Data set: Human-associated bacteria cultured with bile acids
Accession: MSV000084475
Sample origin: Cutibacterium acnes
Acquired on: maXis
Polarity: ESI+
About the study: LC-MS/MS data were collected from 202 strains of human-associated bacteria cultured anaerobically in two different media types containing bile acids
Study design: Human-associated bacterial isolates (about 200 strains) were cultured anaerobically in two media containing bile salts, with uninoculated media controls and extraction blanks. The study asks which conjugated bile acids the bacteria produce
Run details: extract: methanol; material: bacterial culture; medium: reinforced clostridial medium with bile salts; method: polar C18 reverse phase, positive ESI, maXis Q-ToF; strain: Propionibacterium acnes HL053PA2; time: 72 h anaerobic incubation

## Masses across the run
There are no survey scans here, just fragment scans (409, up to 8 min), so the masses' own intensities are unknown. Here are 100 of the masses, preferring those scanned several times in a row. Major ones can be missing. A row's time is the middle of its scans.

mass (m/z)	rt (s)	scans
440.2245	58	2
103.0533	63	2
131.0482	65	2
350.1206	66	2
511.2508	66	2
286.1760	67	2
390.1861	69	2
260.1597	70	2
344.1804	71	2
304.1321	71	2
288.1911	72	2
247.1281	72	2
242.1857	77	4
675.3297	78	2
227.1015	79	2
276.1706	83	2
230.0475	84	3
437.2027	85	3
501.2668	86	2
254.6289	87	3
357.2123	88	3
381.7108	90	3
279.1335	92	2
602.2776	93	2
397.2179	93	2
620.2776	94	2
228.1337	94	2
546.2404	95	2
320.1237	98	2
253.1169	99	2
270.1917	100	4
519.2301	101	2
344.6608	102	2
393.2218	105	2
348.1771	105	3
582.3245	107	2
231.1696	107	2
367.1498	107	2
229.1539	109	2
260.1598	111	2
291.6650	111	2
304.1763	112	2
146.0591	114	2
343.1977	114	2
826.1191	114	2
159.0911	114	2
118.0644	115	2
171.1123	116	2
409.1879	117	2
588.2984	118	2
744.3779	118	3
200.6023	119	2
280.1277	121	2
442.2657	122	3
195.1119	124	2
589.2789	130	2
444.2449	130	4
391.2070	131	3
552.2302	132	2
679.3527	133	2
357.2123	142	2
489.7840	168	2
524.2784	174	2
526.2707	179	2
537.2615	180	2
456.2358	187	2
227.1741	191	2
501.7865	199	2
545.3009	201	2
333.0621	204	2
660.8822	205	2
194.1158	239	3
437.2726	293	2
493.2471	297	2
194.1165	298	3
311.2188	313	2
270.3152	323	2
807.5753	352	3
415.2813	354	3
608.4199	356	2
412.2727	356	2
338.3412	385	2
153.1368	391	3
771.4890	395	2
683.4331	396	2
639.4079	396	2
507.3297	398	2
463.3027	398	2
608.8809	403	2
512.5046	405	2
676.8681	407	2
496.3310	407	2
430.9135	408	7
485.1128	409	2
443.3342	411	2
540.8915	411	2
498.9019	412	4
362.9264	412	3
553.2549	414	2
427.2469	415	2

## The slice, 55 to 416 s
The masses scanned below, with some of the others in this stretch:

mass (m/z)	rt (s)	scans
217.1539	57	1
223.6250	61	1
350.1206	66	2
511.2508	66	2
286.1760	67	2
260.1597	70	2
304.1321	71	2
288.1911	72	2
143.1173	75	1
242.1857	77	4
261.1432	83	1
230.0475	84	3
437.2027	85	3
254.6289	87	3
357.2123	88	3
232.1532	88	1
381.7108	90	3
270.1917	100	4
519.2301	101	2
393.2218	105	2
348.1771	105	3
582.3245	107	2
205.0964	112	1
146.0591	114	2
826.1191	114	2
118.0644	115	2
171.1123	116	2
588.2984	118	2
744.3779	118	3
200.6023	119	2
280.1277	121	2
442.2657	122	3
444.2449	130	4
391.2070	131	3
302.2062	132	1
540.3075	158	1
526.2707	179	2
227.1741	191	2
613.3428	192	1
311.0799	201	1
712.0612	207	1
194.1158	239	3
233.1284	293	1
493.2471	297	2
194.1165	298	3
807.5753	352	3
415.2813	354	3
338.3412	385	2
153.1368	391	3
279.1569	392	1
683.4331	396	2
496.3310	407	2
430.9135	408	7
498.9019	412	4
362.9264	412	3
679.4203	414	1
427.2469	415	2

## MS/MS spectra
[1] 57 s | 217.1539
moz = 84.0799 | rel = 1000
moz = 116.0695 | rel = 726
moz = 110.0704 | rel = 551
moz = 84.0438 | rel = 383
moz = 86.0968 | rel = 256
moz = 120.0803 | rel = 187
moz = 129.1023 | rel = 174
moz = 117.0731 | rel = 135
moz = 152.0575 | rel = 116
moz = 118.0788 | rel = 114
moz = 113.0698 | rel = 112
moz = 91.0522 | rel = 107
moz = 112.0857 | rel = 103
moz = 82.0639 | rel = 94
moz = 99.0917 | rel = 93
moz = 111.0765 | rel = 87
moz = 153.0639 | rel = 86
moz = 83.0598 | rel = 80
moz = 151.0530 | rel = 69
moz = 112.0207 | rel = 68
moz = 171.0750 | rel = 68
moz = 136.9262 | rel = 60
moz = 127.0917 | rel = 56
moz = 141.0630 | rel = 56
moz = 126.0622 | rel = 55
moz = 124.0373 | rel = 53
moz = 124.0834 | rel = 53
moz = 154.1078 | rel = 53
Ion C10H21N2O3+, likely [M+H]+ of C10H20N2O3; structure open. A better scan would help confirm this. (p = 0.70).
Fragment ions:
- 83.0598 C4H7N2+
- 84.0438 C4H6NO+
- 84.0799 C5H10N+
- 86.0968 C5H12N+
- 99.0917 C5H11N2+
- 120.0803 C8H10N+
- 129.1023 C6H13N2O+ (C4H8O2 lost)

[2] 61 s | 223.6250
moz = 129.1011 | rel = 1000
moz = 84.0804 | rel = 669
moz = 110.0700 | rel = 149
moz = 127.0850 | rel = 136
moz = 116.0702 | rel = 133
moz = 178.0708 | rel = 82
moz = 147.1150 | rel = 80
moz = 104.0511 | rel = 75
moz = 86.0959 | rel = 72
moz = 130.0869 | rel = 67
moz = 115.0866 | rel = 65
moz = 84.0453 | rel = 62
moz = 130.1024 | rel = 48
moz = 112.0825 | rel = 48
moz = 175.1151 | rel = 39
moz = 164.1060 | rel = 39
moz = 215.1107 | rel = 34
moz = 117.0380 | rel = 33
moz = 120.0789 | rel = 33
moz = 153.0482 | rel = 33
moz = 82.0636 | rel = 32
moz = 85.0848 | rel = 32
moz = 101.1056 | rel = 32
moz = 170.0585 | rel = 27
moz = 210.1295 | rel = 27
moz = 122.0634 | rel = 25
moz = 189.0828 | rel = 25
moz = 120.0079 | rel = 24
Unknown.

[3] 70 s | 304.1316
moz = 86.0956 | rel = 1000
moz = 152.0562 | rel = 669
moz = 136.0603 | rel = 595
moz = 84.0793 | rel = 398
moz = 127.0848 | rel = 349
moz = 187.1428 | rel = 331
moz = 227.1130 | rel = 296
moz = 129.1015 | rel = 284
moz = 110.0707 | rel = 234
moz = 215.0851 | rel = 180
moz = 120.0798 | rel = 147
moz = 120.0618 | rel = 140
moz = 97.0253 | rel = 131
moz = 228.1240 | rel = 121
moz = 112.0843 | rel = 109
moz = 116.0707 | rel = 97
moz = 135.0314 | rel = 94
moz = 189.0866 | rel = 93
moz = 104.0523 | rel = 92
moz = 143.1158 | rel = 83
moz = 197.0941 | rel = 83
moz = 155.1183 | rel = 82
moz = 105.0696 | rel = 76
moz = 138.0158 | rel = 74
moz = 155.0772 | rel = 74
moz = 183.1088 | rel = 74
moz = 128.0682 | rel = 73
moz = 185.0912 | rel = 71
Ion C12H22N3O4S+, likely [M+H]+ of C12H21N3O4S; structure open. (p = 0.73).
Fragment ions:
- 86.0956 C5H12N+
- 104.0523 C4H10NS+
- 105.0696 C8H9+
- 110.0707 C5H8N3+
- 116.0707 C5H10NO2+
- 120.0798 C8H10N+
- 129.1015 C6H13N2O+
- 136.0603 C4H10NO4+
- 155.1183 C8H15N2O+
- 185.0912 C8H13N2O3+
- 189.0866 C7H13N2O4+
- 215.0851 C9H15N2O2S+ (C3H7NO2 lost)
- 228.1240 C11H18NO4+ (CH4N2S lost)
Candidates for C12H21N3O4S [M+H]+, with the chance of each:
- Gly-Pro-Met, CSCCC(NC(=O)C1CCCN1C(=O)CN)C(=O)O 0.18
- none of these 0.82

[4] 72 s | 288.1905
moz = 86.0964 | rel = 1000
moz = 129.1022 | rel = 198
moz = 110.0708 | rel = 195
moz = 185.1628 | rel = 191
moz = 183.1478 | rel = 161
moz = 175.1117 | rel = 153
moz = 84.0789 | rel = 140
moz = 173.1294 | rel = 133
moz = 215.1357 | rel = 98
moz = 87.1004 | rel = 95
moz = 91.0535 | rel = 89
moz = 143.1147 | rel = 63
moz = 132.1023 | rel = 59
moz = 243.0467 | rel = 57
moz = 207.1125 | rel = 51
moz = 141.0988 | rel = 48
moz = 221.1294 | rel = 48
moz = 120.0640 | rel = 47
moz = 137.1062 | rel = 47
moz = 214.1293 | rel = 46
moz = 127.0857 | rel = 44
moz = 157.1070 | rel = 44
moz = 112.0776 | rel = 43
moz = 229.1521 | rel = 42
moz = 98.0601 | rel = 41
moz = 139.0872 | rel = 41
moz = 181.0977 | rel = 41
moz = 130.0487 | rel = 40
Best ion formula, uncertain: C13H26N3O4+. (p = 0.53). Class: Carboxylic acids and derivatives.
Fragment ions:
- 86.0964 C5H12N+
- 91.0535 C7H7+
- 98.0601 C5H8NO+
- 110.0708 C5H8N3+
- 127.0857 C6H11N2O+
- 129.1022 C6H13N2O+
- 132.1023 C6H14NO2+
- 139.0872 C7H11N2O+
- 173.1294 C8H17N2O2+
- 175.1117 C12H15O+
- 207.1125 C11H15N2O2+
- 221.1294 C12H17N2O2+

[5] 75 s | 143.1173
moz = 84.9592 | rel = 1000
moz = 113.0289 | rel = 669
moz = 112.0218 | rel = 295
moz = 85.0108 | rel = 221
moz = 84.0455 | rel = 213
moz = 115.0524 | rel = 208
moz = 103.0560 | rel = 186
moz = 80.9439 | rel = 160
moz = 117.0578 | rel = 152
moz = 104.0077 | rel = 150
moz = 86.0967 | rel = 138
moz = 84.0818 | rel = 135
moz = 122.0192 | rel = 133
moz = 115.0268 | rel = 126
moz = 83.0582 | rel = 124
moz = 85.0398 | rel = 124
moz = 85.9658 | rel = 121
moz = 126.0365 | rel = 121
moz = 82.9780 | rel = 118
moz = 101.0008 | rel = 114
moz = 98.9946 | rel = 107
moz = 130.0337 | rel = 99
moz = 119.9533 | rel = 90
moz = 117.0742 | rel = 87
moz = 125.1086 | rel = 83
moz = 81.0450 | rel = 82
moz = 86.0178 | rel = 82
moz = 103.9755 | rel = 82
Best ion formula, uncertain: C7H15N2O+. A better scan would help confirm this. Much of the strong signal is not assigned to this ion.

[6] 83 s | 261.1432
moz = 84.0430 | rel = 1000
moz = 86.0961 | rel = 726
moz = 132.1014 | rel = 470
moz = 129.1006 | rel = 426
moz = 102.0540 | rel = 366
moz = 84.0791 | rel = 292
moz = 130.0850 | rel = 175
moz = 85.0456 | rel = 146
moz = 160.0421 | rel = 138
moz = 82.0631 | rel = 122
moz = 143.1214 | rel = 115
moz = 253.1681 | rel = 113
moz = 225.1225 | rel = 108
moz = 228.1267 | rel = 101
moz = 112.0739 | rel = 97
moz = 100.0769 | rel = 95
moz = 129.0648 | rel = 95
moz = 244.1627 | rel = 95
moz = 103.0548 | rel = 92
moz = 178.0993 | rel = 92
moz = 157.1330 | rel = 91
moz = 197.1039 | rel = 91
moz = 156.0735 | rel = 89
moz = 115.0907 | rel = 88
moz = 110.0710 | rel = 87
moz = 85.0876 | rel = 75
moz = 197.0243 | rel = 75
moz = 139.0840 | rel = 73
Ion formula C11H21N2O5+; adduct and structure open. A better scan would help confirm this.

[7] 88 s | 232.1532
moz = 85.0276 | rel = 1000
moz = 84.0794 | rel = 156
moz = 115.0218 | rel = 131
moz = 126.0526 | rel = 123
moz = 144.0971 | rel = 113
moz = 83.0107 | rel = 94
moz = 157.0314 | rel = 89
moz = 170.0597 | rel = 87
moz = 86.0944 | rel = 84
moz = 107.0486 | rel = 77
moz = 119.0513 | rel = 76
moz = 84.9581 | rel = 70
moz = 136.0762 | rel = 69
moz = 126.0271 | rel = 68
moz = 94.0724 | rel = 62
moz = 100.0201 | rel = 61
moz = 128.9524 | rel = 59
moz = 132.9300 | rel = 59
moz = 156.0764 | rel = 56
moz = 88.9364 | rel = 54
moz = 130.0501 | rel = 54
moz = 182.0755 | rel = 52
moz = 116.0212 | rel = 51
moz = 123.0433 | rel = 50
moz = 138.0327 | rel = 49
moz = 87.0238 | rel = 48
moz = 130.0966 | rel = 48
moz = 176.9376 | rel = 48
Best ion formula, uncertain: C11H22NO4+. (p = 0.65).
Fragment ions:
- 85.0276 C4H5O2+
- 107.0486 C7H7O+
- 123.0433 C7H7O2+
- 130.0501 C5H8NO3+
- 136.0762 C8H10NO+

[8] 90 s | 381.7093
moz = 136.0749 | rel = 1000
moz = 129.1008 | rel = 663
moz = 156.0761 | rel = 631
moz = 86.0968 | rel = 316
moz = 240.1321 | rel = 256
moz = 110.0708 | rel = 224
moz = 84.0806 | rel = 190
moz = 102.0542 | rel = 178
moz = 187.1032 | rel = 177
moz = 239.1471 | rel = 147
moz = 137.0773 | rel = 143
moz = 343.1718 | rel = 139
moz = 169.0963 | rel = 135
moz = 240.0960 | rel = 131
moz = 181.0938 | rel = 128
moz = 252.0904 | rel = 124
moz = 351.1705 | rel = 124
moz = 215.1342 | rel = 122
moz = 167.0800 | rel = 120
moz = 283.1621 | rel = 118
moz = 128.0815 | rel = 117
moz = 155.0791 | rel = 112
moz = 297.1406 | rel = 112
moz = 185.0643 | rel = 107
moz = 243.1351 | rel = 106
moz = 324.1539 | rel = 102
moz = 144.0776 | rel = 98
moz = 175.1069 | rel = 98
Fragments with one fitting formula: 156.0761 C6H10N3O2+, 128.0815 C5H10N3O+, 110.0708 C5H8N3+, 102.0542 C4H8NO2+, 86.0968 C5H12N+, 84.0806 C5H10N+. Often a marker: 110.0708 (histidine immonium), 86.0968 (leucine or isoleucine immonium), 84.0806 (lysine or pipecolate immonium); isomers are possible.

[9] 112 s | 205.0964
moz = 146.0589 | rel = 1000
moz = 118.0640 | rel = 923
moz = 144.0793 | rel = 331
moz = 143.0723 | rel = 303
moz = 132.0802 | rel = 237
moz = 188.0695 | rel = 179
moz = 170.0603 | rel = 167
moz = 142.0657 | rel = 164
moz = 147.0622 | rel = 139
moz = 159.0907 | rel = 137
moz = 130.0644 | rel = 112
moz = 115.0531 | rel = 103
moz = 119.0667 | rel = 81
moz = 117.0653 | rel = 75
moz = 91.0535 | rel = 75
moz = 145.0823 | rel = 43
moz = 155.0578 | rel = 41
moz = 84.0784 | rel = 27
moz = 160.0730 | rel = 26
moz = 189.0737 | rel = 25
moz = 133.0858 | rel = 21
Ion formula C11H13N2O2+; adduct and structure open. A better scan would help confirm this.

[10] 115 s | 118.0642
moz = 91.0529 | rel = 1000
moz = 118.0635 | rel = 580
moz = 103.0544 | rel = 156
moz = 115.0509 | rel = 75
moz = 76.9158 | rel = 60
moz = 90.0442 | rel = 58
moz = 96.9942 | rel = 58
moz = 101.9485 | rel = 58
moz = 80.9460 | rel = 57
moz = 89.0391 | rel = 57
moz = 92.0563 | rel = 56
Neutral losses: HCN to 91.0529. Fragments with one fitting formula: 103.0544 C8H7+, 89.0391 C7H5+.

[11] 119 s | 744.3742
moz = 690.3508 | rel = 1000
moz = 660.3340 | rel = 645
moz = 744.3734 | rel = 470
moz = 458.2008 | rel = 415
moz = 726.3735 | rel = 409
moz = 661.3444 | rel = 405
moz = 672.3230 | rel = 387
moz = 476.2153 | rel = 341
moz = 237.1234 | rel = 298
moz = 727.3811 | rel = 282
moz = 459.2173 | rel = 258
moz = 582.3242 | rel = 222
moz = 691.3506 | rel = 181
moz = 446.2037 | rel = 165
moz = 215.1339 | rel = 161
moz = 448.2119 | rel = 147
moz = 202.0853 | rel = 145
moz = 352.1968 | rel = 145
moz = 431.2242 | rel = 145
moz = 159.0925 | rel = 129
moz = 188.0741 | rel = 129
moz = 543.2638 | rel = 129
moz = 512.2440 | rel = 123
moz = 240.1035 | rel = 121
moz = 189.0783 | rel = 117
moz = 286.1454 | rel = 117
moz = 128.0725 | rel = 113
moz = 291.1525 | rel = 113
Neutral losses: C6H10O5 to 582.3242.

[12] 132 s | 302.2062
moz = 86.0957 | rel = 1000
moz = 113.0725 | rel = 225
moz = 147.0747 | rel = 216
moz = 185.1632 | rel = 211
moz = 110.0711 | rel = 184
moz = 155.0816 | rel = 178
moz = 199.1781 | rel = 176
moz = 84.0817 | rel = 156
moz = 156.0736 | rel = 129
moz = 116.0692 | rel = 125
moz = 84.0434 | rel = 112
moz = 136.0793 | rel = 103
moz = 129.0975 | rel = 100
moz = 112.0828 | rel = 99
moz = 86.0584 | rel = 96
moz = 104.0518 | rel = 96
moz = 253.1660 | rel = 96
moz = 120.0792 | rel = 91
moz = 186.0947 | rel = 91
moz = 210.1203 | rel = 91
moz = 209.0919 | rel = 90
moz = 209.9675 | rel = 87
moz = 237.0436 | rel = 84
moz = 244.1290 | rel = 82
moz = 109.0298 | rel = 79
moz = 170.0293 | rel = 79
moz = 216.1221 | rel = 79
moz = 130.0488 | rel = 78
Best ion formula, uncertain: C14H28N3O4+. A better scan would help confirm this. (p = 0.85).
Fragment ions:
- 84.0434 C4H6NO+
- 84.0817 C5H10N+
- 86.0957 C5H12N+
- 110.0711 C5H8N3+
- 155.0816 C7H11N2O2+
- 216.1221 C10H18NO4+ (C4H10N2 lost)
- 244.1290 C10H18N3O4+ (C4H10 lost)
Candidates for C14H27N3O4 [M+H]+, with the chance of each:
- Ile-Gly-Ile, CCC(C)C(N)C(=O)NCC(=O)NC(C(=O)O)C(C)CC 0.11
- Ile-Leu-Gly, CCC(C)C(N)C(=O)NC(CC(C)C)C(=O)NCC(=O)O 0.04
- Ile-Ile-Gly, CCC(C)C(N)C(=O)NC(C(=O)NCC(=O)O)C(C)CC 0.04
- Leu-Ile-Gly, CCC(C)C(NC(=O)C(N)CC(C)C)C(=O)NCC(=O)O 0.03
- none of these 0.78

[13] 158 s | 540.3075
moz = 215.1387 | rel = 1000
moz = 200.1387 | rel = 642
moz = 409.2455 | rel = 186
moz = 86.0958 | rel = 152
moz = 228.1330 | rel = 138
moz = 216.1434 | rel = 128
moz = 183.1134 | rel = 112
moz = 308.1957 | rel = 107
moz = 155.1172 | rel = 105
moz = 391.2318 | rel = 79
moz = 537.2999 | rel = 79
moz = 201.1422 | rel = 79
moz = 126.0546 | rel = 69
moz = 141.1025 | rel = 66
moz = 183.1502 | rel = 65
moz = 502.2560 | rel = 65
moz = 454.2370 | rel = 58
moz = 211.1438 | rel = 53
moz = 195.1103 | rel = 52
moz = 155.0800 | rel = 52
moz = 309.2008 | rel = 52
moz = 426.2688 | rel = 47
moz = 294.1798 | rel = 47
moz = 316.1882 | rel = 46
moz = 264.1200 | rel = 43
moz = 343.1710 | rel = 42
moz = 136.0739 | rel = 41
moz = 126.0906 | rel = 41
Fragments with one fitting formula: 141.1025 C7H13N2O+, 86.0958 C5H12N+. Often a marker: 86.0958 (leucine or isoleucine immonium); isomers are possible.

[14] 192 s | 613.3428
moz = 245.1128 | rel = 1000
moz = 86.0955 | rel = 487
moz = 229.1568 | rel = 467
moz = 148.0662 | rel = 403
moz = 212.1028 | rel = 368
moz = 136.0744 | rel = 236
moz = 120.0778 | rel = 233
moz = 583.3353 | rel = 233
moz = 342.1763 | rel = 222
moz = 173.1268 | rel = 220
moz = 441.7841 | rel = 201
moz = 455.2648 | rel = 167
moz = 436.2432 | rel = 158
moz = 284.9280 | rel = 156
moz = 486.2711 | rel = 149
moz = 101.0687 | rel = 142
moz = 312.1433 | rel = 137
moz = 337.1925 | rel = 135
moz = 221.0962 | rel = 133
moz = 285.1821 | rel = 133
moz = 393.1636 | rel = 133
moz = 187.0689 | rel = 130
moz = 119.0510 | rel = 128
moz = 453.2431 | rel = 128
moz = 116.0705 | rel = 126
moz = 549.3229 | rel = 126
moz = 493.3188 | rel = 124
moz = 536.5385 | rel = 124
Fragments with one fitting formula: 116.0705 C5H10NO2+, 86.0955 C5H12N+. Often a marker: 86.0955 (leucine or isoleucine immonium); isomers are possible.

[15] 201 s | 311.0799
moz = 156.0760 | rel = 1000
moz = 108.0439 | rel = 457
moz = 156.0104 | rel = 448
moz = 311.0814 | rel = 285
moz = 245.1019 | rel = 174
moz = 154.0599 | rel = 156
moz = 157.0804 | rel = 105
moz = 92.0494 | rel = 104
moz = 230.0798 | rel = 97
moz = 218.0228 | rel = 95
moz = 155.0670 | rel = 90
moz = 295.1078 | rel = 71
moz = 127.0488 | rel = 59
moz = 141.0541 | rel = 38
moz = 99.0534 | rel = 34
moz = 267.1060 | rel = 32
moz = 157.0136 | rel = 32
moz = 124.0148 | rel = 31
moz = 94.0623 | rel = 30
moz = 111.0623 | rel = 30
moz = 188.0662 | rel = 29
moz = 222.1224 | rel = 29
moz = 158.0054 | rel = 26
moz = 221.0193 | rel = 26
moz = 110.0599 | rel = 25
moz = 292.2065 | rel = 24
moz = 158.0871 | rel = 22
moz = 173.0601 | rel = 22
Likely Sulfadimethoxine, COc1cc(NS(=O)(=O)c2ccc(N)cc2)nc(OC)n1 (C12H14N4O4S, [M+H]+). (p = 0.77).
Fragment ions:
- 92.0494 C6H6N+ (*c1ccc(N)cc1)
- 108.0439 C6H6NO+
- 156.0760 C6H10N3O2+ (*Nc1cc(OC)nc(OC)n1)
- 218.0228 C6H8N3O4S+ (*S(=O)(=O)Nc1cc(OC)nc(OC)n1)
- 245.1019 C12H13N4O2+ (H2O2S lost)
- 311.0814 C12H15N4O4S+ (precursor)
Candidates for C12H14N4O4S [M+H]+, with the chance of each:
- Sulfadimethoxine, COc1cc(NS(=O)(=O)c2ccc(N)cc2)nc(OC)n1 0.77
- sulphamoprine, COc1cc(OC)nc(NS(=O)(=O)c2ccc(N)cc2)n1 0.09
- Sulfadoxine, COc1ncnc(NS(=O)(=O)c2ccc(N)cc2)c1OC 0.05
- none of these 0.09

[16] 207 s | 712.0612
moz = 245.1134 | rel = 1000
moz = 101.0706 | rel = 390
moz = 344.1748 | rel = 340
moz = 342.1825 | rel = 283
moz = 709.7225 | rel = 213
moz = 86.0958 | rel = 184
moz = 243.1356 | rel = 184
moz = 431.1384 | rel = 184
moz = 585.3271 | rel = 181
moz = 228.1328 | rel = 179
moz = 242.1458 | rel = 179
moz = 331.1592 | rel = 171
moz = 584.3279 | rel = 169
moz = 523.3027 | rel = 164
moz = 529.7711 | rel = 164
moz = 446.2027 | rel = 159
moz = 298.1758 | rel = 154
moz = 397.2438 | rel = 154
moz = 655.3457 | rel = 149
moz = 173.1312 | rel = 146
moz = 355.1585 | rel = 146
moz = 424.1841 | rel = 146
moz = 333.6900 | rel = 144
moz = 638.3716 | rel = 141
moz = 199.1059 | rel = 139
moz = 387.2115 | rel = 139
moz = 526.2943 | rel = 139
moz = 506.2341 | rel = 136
Fragments with one fitting formula: 101.0706 C4H9N2O+, 86.0958 C5H12N+. Often a marker: 86.0958 (leucine or isoleucine immonium); isomers are possible.

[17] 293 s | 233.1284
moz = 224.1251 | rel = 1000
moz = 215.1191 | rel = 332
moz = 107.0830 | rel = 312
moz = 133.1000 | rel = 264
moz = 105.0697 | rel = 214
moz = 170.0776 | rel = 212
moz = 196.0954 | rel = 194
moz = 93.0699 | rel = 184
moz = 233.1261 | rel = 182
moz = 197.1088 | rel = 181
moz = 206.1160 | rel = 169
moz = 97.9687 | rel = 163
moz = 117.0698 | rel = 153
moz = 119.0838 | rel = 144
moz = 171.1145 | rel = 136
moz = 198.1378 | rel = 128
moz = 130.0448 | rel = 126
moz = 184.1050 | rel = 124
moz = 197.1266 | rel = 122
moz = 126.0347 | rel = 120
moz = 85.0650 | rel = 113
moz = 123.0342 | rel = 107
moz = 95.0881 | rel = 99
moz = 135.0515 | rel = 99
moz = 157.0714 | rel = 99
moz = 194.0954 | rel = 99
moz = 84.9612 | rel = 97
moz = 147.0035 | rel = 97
Best ion formula, uncertain: C13H17N2O2+. Much of the strong signal is not assigned to this ion.

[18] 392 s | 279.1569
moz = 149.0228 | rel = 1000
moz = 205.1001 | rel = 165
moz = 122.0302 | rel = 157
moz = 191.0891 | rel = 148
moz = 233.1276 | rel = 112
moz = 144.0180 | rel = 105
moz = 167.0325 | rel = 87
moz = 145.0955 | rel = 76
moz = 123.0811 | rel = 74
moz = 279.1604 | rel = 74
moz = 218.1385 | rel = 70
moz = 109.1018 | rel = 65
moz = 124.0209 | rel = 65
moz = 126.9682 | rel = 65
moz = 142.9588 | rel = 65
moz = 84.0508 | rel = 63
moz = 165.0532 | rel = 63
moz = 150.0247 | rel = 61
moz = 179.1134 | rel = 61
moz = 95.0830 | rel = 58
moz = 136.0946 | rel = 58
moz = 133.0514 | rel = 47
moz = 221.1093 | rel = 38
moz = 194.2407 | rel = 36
Best ion formula, uncertain: C14H24NaO4+. A better scan would help confirm this.

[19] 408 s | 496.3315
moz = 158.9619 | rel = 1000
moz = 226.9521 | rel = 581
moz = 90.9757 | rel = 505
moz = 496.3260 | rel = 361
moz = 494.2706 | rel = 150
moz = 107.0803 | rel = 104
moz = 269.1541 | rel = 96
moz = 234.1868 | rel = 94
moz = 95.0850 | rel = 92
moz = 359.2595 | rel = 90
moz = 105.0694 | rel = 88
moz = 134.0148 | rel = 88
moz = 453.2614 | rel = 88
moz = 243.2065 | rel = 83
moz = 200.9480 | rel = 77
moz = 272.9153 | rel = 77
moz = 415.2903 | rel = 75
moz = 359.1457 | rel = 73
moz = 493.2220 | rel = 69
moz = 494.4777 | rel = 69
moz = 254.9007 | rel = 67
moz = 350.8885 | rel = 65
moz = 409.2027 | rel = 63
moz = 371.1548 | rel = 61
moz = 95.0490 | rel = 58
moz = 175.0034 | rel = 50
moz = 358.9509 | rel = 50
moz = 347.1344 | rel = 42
Fragments with one fitting formula: 105.0694 C8H9+, 95.0850 C7H11+.

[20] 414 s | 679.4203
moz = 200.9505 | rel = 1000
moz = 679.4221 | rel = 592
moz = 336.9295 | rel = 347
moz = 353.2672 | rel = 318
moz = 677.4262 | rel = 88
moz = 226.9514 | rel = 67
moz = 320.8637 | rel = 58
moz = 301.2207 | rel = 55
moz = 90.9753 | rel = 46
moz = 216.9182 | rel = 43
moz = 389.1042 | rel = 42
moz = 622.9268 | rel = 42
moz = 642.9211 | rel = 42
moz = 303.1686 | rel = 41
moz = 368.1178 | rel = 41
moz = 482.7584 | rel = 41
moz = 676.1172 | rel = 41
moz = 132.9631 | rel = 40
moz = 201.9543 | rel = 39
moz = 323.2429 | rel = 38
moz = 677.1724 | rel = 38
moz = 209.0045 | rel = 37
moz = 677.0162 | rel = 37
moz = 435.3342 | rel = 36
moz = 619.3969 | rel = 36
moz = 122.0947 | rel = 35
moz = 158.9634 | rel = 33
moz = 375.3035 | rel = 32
Best ion formula, uncertain: C39H60NaO8+. Another ion of the same compound would help confirm this. Much of the strong signal is not assigned to this ion.

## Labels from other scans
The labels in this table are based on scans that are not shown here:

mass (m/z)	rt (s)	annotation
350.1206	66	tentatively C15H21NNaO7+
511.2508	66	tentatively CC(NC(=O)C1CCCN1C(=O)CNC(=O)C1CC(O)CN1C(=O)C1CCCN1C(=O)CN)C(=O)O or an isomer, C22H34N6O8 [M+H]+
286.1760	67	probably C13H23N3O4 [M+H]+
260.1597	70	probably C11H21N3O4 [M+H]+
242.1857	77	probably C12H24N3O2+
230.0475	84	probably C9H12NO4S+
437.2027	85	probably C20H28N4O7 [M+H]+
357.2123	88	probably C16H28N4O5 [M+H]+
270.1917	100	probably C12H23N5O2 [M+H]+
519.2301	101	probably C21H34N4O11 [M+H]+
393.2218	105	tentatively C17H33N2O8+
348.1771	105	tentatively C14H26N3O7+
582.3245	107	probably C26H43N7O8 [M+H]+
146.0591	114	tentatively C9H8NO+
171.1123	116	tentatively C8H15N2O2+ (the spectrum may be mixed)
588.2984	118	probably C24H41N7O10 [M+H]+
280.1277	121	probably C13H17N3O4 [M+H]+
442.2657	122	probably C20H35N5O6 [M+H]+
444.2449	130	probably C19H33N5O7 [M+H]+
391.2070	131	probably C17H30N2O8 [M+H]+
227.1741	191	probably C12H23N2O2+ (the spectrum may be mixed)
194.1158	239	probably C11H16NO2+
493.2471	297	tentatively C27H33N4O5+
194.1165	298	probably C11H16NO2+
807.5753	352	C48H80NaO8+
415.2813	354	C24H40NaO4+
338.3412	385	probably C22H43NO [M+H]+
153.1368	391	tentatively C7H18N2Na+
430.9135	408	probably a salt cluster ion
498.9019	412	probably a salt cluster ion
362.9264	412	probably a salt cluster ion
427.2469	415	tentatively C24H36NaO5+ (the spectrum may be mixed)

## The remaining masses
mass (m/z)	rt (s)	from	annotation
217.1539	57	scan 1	probably C10H20N2O3 [M+H]+
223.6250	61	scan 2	unknown
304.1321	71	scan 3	probably C12H21N3O4S [M+H]+
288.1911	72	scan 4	tentatively C13H26N3O4+
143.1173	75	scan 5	tentatively C7H15N2O+ (the spectrum may be mixed)
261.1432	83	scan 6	probably C11H21N2O5+
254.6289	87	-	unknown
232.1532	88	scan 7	tentatively C11H22NO4+
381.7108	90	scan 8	unknown
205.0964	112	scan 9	probably C11H13N2O2+
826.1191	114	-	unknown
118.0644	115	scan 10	unknown
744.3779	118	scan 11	unknown
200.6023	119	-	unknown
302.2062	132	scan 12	tentatively C14H28N3O4+
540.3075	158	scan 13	unknown
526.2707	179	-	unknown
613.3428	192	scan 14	unknown
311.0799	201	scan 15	likely Sulfadimethoxine, C12H14N4O4S [M+H]+, often an added standard
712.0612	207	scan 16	unknown
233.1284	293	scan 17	tentatively C13H17N2O2+ (the spectrum may be mixed)
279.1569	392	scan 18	tentatively C14H24NaO4+
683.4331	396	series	probably an ethoxylated polymer, in a series with steps of C2H4O
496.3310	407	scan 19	unknown
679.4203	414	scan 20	tentatively C39H60NaO8+ (the spectrum may be mixed)